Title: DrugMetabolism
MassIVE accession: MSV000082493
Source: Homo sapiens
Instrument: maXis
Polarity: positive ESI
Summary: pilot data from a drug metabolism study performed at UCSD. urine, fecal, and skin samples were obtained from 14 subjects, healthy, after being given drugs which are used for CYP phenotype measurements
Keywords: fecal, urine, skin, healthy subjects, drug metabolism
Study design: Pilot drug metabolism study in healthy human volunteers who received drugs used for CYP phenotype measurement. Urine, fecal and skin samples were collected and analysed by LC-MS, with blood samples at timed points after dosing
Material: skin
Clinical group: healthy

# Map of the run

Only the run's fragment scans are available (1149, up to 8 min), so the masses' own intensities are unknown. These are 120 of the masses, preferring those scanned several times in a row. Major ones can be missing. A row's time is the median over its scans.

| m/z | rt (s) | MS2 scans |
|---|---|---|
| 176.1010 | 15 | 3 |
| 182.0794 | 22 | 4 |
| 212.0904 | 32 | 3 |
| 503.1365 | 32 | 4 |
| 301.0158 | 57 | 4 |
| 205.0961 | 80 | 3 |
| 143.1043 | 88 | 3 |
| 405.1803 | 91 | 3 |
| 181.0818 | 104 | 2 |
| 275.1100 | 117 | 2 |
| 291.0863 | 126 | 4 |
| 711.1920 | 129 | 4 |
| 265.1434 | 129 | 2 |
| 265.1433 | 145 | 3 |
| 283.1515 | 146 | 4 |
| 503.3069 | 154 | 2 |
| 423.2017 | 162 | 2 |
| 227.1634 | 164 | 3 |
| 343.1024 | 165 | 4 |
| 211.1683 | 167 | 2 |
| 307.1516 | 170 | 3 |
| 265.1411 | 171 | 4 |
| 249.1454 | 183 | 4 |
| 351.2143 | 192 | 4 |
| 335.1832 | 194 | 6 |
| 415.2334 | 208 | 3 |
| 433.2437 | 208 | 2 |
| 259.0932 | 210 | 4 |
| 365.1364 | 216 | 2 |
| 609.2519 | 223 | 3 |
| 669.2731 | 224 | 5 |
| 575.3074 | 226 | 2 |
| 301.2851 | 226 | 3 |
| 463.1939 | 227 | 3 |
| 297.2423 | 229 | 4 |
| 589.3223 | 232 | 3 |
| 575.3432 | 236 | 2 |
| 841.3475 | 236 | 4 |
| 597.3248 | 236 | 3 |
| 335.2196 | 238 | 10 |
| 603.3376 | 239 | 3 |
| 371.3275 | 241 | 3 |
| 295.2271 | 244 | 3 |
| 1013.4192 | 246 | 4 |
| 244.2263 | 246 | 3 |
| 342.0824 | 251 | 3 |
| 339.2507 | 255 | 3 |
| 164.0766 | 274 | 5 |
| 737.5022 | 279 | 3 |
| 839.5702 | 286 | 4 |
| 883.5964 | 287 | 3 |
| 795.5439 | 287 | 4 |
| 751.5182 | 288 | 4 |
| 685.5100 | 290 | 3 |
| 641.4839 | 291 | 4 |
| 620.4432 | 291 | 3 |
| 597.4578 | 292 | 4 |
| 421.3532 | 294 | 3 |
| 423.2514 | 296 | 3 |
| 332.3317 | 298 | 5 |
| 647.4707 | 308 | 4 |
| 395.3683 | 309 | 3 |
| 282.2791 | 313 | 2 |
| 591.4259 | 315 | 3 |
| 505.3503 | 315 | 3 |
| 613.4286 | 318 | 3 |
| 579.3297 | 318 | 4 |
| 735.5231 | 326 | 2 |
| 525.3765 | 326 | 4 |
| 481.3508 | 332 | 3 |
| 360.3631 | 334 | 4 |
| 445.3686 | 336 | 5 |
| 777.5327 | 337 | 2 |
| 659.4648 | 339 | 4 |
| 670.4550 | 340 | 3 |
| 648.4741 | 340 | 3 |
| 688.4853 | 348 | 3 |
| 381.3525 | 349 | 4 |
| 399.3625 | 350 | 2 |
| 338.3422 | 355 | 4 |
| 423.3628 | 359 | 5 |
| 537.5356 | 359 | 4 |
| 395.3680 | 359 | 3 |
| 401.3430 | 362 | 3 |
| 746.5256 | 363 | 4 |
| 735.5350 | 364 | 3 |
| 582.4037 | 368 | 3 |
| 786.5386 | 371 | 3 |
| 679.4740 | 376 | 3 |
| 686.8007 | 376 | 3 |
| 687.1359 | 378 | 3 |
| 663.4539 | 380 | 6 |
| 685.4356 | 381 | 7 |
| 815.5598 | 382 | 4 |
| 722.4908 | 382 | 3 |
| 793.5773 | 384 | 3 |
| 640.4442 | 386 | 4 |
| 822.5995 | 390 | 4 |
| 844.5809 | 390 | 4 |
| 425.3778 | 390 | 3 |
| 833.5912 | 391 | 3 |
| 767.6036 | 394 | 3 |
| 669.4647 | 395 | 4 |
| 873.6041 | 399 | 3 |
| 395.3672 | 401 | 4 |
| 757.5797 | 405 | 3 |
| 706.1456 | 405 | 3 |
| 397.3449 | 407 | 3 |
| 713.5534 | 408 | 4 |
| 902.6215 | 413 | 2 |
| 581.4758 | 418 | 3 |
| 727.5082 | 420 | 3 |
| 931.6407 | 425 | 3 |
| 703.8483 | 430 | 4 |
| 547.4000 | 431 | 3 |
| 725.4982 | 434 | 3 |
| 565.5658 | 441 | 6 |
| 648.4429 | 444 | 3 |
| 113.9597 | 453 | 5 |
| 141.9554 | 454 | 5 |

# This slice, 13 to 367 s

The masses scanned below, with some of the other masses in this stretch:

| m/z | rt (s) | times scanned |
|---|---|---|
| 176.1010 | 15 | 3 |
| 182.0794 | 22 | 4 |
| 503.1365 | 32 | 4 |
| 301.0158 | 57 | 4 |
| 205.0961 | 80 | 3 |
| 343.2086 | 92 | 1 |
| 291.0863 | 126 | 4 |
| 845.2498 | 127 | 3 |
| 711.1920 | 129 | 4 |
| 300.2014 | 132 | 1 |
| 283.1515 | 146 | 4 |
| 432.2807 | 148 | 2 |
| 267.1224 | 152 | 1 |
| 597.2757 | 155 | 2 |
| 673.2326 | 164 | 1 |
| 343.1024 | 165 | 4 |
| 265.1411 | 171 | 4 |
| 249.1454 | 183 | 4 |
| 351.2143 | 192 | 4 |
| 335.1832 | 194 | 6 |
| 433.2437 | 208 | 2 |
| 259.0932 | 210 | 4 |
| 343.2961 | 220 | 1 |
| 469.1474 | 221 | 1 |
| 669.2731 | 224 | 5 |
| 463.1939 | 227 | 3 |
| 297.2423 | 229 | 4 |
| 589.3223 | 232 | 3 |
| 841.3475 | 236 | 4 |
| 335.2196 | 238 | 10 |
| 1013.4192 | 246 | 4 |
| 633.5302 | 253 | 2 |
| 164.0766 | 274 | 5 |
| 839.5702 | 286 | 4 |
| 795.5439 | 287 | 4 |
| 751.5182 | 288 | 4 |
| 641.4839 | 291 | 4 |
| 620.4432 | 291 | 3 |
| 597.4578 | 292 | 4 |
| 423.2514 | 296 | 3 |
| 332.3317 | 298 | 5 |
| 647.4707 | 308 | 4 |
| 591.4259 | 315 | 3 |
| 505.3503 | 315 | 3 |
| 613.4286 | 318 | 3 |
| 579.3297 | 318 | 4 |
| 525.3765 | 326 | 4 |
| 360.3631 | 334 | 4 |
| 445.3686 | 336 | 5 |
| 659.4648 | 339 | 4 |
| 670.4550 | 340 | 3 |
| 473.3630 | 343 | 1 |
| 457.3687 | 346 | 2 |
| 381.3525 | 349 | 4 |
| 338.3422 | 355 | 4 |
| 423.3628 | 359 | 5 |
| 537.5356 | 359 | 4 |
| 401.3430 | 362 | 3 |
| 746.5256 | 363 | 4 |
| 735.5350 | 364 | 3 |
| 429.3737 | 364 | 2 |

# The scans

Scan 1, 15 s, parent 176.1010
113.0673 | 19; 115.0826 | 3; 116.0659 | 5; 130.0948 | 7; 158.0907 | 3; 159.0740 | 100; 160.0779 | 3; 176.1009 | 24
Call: [M+H]+ of Citrulline (C6H13N3O3); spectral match. O=C(N)NCCCC(N)C(=O)O. Class: Organic acids and derivatives > Carboxylic acids and derivatives.
Peaks: m/z 176.1009 C6H14N3O3+ precursor | m/z 159.0740 C6H11N2O3+ (loss of NH3)

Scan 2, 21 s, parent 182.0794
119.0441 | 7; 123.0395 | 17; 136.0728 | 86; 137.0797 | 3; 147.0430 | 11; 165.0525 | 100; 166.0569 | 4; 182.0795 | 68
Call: Tyrosine, C9H11NO3, [M+H]+, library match (level 2). SMILES c1(O)ccc(CC(N)C(=O)O)cc1 Isomers are not excluded. Belongs to Carboxylic acids and derivatives.
Peaks: m/z 182.0795 C9H12NO3+ precursor | m/z 165.0525 C9H9O3+ (loss of NH3) | m/z 147.0430 C9H7O2+ (loss of H2O + NH3)

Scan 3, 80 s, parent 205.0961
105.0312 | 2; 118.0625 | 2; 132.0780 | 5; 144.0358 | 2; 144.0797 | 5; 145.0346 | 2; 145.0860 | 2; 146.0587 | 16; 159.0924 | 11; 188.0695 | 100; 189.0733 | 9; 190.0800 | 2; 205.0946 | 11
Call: Level 2: Tryptophan | C11H12N2O2 | [M+H]+ | c1[nH]c2ccccc2c1CC(N)C(=O)O Could also be O=C(O)CNCc1c[nH]c2ccccc12. Compound class: Organoheterocyclic compounds / Indoles and derivatives.
Peaks: m/z 205.0946 C11H13N2O2+ precursor | m/z 188.0695 C11H10NO2+ (loss of NH3) | m/z 159.0924 C10H11N2+ (loss of CH2O2) | m/z 146.0587 C9H8NO+ (loss of C2H5NO) | m/z 144.0797 C10H10N+ (loss of CH3NO2)

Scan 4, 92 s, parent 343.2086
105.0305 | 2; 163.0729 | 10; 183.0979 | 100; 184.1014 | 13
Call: Ion formula C16H32NaO6+; adduct and structure open.
Peaks: m/z 183.0979 C8H16NaO3+

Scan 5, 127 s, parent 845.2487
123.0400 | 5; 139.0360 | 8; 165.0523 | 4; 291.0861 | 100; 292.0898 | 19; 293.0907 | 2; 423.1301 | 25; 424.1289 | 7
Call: Ion formula C40H45O20+; adduct and structure open. Likely class: Flavonoids.
Peaks: m/z 291.0861 C15H15O6+

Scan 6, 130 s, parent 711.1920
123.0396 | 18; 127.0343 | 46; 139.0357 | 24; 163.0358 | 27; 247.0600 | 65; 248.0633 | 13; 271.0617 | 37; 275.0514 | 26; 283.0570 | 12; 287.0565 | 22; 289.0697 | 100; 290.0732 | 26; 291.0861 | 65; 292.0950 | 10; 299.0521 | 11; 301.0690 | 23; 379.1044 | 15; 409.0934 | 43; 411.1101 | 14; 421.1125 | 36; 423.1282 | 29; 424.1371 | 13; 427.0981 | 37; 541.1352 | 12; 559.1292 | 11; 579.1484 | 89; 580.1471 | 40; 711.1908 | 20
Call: Likely formula C35H34O16 ([M+H]+, ion C35H35O16+). Likely class: Flavonoids.
Candidates for C35H34O16 [M+H]+, with the chance of each: Oc1cc(O)c2c(c1)OC(c1ccc(O)c(O)c1)C(OC1OCC(O)C(O)C1O)C2c1c(O)cc(O)c2c1OC(c1ccc(O)c(O)c1)C(O)C2 (in silico) (0.09) | Oc1cc(O)c2c(c1)OC(c1ccc(O)c(O)c1)C(O)C2c1c(OC2OCC(O)C(O)C2O)cc(O)c2c1OC(c1ccc(O)c(O)c1)C(O)C2 (0.07) | something else (0.84)
Peaks: m/z 711.1908 C35H35O16+ precursor | m/z 579.1484 C30H27O12+ | m/z 559.1292 C23H27O16+ | m/z 541.1352 C27H25O12+ | m/z 427.0981 C22H19O9+ | m/z 411.1101 C15H23O13+ | m/z 301.0690 C16H13O6+ | m/z 299.0521 C16H11O6+ | m/z 291.0861 C15H15O6+ | m/z 289.0697 C15H13O6+ | m/z 283.0570 C16H11O5+ | m/z 275.0514 C14H11O6+ | m/z 271.0617 C15H11O5+ | m/z 247.0600 C13H11O5+

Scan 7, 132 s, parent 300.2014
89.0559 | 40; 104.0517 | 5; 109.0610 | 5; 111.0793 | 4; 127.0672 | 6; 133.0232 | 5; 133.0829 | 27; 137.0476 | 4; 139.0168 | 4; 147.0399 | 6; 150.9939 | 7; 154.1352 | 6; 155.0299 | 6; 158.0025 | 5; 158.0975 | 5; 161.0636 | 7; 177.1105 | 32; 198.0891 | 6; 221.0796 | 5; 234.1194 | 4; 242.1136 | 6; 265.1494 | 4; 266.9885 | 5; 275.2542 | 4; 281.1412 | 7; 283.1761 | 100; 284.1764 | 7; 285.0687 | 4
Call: Ion formula C12H30NO7+; adduct and structure open. Another ion of the same compound would help confirm this.
Peaks: m/z 283.1761 C12H27O7+ (loss of NH3)

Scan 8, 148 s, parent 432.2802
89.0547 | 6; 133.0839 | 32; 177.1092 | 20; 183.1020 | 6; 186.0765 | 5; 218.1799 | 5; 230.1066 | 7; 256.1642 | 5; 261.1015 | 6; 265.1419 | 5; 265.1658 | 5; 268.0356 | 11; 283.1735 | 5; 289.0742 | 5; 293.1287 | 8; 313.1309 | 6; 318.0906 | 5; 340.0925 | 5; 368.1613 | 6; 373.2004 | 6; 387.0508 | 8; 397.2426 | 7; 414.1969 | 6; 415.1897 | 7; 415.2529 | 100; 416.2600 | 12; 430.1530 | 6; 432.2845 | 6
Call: Ion formula C18H42NO10+; adduct and structure open. Another ion of the same compound would help confirm this.
Peaks: m/z 415.2529 C18H39O10+ (loss of NH3) | m/z 397.2426 C18H37O9+ (loss of H2O + NH3) | m/z 283.1735 C12H27O7+ | m/z 186.0765 C8H12NO4+ | m/z 183.1020 C10H15O3+ | m/z 133.0839 C6H13O3+

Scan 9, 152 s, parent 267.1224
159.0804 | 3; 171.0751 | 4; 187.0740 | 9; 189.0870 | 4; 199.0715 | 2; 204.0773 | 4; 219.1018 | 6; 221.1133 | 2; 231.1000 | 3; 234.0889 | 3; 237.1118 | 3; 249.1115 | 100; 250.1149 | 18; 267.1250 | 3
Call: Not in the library, but it fragments like Citrinin (CC1=c2c(C)c(O)c(C(=O)O)c(O)c2=COC1C) offset by +16.0313 = +CH4. (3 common, 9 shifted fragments) Likely C14H18O5, observed as [M+H]+. Treat the relationship as a lead only.
Peaks: m/z 249.1115 C14H17O4+ (loss of H2O) | m/z 231.1000 C14H15O3+ (loss of 2 H2O) | m/z 219.1018 C13H15O3+ (loss of CH4O2) | m/z 187.0740 C12H11O2+ | m/z 159.0804 C11H11O+

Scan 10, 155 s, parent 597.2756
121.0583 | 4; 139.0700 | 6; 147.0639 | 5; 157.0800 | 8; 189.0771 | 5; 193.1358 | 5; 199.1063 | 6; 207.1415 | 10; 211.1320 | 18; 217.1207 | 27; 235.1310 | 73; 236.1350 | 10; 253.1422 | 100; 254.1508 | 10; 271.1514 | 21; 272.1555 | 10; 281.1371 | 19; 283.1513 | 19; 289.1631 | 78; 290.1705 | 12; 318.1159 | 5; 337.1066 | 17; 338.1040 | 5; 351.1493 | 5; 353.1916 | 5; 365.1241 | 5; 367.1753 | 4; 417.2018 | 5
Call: Likely formula C26H44O15 ([M+H]+, ion C26H45O15+).
Peaks: m/z 365.1241 C11H25O13+ | m/z 353.1916 C19H29O6+ | m/z 289.1631 C14H25O6+ | m/z 283.1513 C15H23O5+ | m/z 281.1371 C15H21O5+ | m/z 271.1514 C14H23O5+ | m/z 253.1422 C14H21O4+ | m/z 235.1310 C14H19O3+ | m/z 217.1207 C14H17O2+ | m/z 211.1320 C12H19O3+ | m/z 147.0639 C6H11O4+

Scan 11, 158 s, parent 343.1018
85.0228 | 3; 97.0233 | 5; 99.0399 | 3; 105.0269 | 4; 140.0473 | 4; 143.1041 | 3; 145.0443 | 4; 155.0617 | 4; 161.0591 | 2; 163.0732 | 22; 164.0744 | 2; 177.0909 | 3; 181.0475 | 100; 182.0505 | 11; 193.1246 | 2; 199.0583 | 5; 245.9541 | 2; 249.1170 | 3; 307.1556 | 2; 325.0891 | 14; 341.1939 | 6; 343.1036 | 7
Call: Ion formula C15H19O9+; adduct and structure open.
Peaks: m/z 343.1036 C15H19O9+ precursor | m/z 325.0891 C15H17O8+ (loss of H2O) | m/z 199.0583 C9H11O5+ | m/z 181.0475 C9H9O4+ | m/z 163.0732 C10H11O2+

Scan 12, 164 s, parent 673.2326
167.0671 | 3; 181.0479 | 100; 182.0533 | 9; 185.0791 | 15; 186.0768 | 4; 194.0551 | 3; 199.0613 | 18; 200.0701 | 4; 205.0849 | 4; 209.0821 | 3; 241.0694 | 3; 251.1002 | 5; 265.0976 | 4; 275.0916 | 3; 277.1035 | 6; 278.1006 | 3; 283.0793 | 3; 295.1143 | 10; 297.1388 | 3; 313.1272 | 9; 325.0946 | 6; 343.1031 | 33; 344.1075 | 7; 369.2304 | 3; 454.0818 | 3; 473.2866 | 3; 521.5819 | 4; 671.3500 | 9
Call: Likely formula C30H40O17 ([M+H]+, ion C30H41O17+). Likely class: Tannins.
Peaks: m/z 343.1031 C15H19O9+ | m/z 313.1272 C15H21O7+ | m/z 295.1143 C15H19O6+ | m/z 277.1035 C15H17O5+ | m/z 199.0613 C9H11O5+ | m/z 185.0791 C9H13O4+ | m/z 181.0479 C9H9O4+

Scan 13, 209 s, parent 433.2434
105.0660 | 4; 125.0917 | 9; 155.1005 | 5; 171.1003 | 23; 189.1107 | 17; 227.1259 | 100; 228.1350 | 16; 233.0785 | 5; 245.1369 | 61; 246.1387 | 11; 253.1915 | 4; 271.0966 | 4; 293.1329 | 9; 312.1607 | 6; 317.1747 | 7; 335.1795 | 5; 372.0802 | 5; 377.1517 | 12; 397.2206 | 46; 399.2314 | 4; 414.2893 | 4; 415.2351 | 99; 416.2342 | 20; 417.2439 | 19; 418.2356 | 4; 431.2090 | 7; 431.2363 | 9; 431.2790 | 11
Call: Best ion formula, uncertain: C21H37O9+.
Peaks: m/z 415.2351 C21H35O8+ (loss of H2O) | m/z 397.2206 C21H33O7+ (loss of 2 H2O) | m/z 317.1747 C19H25O4+ | m/z 245.1369 C12H21O5+ | m/z 233.0785 C13H13O4+ | m/z 227.1259 C12H19O4+ | m/z 189.1107 C9H17O4+ | m/z 171.1003 C9H15O3+

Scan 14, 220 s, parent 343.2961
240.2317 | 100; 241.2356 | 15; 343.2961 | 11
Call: Ion formula C19H39N2O3+; adduct and structure open. Likely class: Carboxylic acids and derivatives.
Peaks: m/z 343.2961 C19H39N2O3+ precursor | m/z 240.2317 C15H30NO+

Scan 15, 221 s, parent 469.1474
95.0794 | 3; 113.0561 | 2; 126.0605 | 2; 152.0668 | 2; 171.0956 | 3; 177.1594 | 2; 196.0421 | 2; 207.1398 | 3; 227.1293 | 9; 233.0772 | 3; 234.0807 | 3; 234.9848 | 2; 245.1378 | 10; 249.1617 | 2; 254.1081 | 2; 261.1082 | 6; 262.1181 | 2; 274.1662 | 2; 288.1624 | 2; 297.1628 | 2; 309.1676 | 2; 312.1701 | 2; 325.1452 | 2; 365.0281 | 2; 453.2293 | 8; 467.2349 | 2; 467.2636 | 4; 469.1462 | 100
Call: Likely formula C23H26O9 ([M+Na]+, ion C23H26NaO9+). Likely class: Benzene and substituted derivatives. Another ion of the same compound would help confirm this.
Peaks: m/z 469.1462 C23H26NaO9+ precursor | m/z 325.1452 C20H21O4+ | m/z 245.1378 C12H21O5+ | m/z 233.0772 C11H14NaO4+ | m/z 113.0561 C4H10NaO2+

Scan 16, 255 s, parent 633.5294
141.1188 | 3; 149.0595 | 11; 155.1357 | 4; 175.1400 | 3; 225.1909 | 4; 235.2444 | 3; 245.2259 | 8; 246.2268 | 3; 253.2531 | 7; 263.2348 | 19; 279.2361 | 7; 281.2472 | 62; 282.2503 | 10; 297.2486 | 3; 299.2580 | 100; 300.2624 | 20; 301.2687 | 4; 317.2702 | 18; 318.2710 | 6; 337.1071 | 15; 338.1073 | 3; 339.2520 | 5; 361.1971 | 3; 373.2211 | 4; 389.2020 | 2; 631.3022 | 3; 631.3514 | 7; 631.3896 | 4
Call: Ion formula C36H73O8+; adduct and structure open. Likely class: Fatty Acyls.
Peaks: m/z 339.2520 C20H35O4+ | m/z 317.2702 C18H37O4+ | m/z 299.2580 C18H35O3+ | m/z 281.2472 C18H33O2+ | m/z 263.2348 C18H31O+ | m/z 253.2531 C17H33O+ | m/z 245.2259 C18H29+ | m/z 149.0595 C9H9O2+

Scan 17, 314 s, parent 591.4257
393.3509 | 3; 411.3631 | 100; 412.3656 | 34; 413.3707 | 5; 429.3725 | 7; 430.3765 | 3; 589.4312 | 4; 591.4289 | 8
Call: Likely formula C35H58O7 ([M+H]+, ion C35H59O7+).
Candidates for C35H58O7 [M+H]+, with the chance of each: CCC(CCC(C)C1CCC2C3C(=O)C=C4CC(OC5OC(CO)C(O)C(O)C5O)CCC4(C)C3CCC12C)C(C)C (0.47) | something else (0.53)
Peaks: m/z 591.4289 C35H59O7+ precursor | m/z 429.3725 C29H49O2+ | m/z 411.3631 C29H47O+

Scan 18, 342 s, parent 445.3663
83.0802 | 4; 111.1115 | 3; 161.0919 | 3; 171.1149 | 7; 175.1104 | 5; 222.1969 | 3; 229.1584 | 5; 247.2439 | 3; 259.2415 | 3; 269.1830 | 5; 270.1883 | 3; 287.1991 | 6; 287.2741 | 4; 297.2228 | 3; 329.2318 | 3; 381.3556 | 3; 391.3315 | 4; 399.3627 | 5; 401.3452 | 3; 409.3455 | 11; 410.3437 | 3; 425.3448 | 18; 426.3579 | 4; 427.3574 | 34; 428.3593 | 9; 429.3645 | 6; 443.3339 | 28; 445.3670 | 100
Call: Ion formula C29H49O3+; adduct and structure open.
Candidates for C29H48O3 [M+H]+, with the chance of each: CCC(CCC(C)C1CCC2C1(C)CCC1C23C=CC2(CC(O)CCC12C)OO3)C(C)C (0.09) | Schleicherastatin 5, CCC(CC(O)C(C)C1CCC2C3C(=O)C=C4CC(O)CCC4(C)C3CCC12C)C(C)C (0.08) | CC(C)C(C)C1CC1C(C)C1CCC2C3=CC(O)C4(O)CC(O)CCC4(C)C3CCC21C (0.03) | something else (0.80)
Peaks: m/z 445.3670 C29H49O3+ precursor | m/z 427.3574 C29H47O2+ (loss of H2O) | m/z 409.3455 C29H45O+ (loss of 2 H2O) | m/z 399.3627 C28H47O+ (loss of CH2O2) | m/z 391.3315 C29H43+ (loss of 3 H2O) | m/z 287.2741 C21H35+ | m/z 287.1991 C19H27O2+ | m/z 259.2415 C19H31+ | m/z 229.1584 C16H21O+ | m/z 175.1104 C12H15O+ | m/z 171.1149 C13H15+

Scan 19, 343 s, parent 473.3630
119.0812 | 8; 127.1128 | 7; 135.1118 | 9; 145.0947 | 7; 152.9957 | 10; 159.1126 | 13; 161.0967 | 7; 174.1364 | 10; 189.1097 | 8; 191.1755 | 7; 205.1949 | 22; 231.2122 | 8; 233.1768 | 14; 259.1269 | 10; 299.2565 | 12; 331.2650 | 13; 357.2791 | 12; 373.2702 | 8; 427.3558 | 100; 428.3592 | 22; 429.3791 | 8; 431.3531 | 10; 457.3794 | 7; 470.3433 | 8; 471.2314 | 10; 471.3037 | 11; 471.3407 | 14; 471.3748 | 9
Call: Ion formula C30H49O4+; adduct and structure open.
Peaks: m/z 431.3531 C28H47O3+ (loss of C2H2O) | m/z 427.3558 C29H47O2+ (loss of CH2O2) | m/z 373.2702 C24H37O3+ | m/z 357.2791 C24H37O2+ | m/z 331.2650 C22H35O2+ | m/z 299.2565 C18H35O3+ | m/z 205.1949 C15H25+ | m/z 189.1097 C9H17O4+ | m/z 161.0967 C11H13O+ | m/z 127.1128 C8H15O+

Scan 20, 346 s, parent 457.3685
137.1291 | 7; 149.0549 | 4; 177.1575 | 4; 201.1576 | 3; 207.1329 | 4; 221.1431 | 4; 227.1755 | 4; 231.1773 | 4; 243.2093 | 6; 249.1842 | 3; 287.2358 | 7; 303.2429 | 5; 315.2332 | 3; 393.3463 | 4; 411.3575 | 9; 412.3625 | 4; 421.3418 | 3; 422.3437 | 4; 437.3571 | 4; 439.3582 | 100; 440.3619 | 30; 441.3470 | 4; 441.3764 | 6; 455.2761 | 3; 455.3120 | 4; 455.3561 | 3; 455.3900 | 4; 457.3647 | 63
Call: Ion formula C30H49O3+; adduct and structure open.
Peaks: m/z 457.3647 C30H49O3+ precursor | m/z 439.3582 C30H47O2+ (loss of H2O) | m/z 411.3575 C29H47O+ (loss of CH2O2) | m/z 287.2358 C20H31O+ | m/z 243.2093 C18H27+

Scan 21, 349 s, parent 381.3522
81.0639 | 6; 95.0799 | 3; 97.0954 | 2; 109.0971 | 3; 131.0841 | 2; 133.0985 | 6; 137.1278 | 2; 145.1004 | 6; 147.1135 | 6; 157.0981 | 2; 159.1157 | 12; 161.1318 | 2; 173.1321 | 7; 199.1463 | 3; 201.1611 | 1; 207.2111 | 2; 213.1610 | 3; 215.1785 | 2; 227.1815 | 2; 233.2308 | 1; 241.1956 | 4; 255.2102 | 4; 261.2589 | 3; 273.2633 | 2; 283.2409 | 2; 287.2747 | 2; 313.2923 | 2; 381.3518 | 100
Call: Ion formula C28H45+; adduct and structure open. Likely class: Steroids and steroid derivatives.
Peaks: m/z 381.3518 C28H45+ precursor | m/z 287.2747 C21H35+ (loss of C7H10) | m/z 283.2409 C21H31+ (loss of C7H14) | m/z 261.2589 C19H33+ | m/z 255.2102 C19H27+ | m/z 241.1956 C18H25+ | m/z 215.1785 C16H23+ | m/z 213.1610 C16H21+ | m/z 207.2111 C15H27+ | m/z 201.1611 C15H21+ | m/z 199.1463 C15H19+ | m/z 173.1321 C13H17+ | m/z 161.1318 C12H17+ | m/z 159.1157 C12H15+ | m/z 145.1004 C11H13+ | m/z 131.0841 C10H11+

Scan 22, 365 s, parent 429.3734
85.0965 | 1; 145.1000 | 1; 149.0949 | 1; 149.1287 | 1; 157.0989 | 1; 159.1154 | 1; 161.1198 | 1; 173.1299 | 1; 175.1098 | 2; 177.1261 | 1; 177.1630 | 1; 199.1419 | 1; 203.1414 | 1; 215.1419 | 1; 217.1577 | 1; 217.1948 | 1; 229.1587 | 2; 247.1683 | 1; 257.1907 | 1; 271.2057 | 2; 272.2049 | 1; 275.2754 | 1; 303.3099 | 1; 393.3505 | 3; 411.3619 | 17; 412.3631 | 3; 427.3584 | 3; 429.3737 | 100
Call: Best ion formula, uncertain: C29H49O2+.
Peaks: m/z 429.3737 C29H49O2+ precursor | m/z 411.3619 C29H47O+ (loss of H2O) | m/z 393.3505 C29H45+ (loss of 2 H2O) | m/z 271.2057 C19H27O+ | m/z 257.1907 C18H25O+ | m/z 247.1683 C16H23O2+ | m/z 229.1587 C16H21O+ | m/z 217.1948 C16H25+ | m/z 217.1577 C15H21O+ | m/z 215.1419 C15H19O+ | m/z 203.1414 C14H19O+ | m/z 177.1630 C13H21+ | m/z 177.1261 C12H17O+ | m/z 175.1098 C12H15O+ | m/z 159.1154 C12H15+ | m/z 157.0989 C12H13+ | m/z 149.0949 C10H13O+ | m/z 145.1000 C11H13+

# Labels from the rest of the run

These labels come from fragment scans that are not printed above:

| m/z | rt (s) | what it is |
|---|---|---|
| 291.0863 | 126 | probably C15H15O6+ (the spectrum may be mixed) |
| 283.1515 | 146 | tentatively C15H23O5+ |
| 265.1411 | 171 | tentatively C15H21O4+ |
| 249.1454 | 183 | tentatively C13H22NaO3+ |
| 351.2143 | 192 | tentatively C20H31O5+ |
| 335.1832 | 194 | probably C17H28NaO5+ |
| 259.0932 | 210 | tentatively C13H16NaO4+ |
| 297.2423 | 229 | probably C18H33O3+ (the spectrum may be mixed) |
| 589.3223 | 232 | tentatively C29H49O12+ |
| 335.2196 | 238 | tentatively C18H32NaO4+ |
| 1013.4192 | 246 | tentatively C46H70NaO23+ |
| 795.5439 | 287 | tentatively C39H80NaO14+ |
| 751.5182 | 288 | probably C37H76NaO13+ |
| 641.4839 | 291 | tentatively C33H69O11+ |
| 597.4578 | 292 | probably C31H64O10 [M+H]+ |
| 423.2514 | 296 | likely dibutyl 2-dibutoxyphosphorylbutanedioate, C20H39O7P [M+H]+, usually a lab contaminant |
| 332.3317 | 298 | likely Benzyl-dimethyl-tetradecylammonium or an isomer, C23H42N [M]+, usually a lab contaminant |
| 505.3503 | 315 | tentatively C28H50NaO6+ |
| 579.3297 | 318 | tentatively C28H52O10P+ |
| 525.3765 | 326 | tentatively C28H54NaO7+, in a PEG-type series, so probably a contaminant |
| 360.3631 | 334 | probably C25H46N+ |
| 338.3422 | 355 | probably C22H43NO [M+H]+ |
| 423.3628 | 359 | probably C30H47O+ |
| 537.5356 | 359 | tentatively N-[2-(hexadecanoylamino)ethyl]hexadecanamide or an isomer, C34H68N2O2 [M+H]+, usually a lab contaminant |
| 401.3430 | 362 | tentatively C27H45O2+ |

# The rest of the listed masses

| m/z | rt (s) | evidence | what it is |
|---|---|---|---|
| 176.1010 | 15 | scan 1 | putatively Citrulline, C6H13N3O3 [M+H]+ |
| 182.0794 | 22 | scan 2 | putatively Tyrosine, C9H11NO3 [M+H]+ |
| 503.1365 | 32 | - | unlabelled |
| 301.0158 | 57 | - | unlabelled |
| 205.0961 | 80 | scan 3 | putatively Tryptophan or an isomer, C11H12N2O2 [M+H]+ |
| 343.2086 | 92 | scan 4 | C16H32NaO6+ |
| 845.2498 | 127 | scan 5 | C40H45O20+ |
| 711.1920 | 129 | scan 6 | probably C35H34O16 [M+H]+ |
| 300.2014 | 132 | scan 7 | probably C12H30NO7+, in a PEG-type series, so probably a contaminant |
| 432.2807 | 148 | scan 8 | probably C18H42NO10+, in a PEG-type series, so probably a contaminant |
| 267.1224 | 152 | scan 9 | probably C14H18O5 [M+H]+ |
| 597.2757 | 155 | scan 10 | probably C26H44O15 [M+H]+ |
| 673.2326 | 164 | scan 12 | probably C30H40O17 [M+H]+ |
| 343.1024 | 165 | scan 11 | C15H19O9+ |
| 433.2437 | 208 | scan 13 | tentatively C21H37O9+ |
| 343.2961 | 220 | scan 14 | C19H39N2O3+ |
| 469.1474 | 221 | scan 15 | probably C23H26O9 [M+Na]+ |
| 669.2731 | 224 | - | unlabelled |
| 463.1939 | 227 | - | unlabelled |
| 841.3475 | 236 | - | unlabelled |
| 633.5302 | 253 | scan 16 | C36H73O8+ |
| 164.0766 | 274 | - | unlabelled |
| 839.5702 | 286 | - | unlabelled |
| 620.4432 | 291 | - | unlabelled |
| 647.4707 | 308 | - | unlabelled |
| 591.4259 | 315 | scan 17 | probably C35H58O7 [M+H]+ |
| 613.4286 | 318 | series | likely a PEG-type polymer or detergent, in a series with steps of C2H4O |
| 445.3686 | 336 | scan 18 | C29H49O3+ |
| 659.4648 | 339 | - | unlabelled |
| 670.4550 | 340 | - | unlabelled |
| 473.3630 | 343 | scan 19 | C30H49O4+ |
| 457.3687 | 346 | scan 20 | C30H49O3+ |
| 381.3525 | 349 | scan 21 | C28H45+ |
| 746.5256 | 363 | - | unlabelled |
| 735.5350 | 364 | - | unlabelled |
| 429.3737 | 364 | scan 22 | tentatively C29H49O2+ |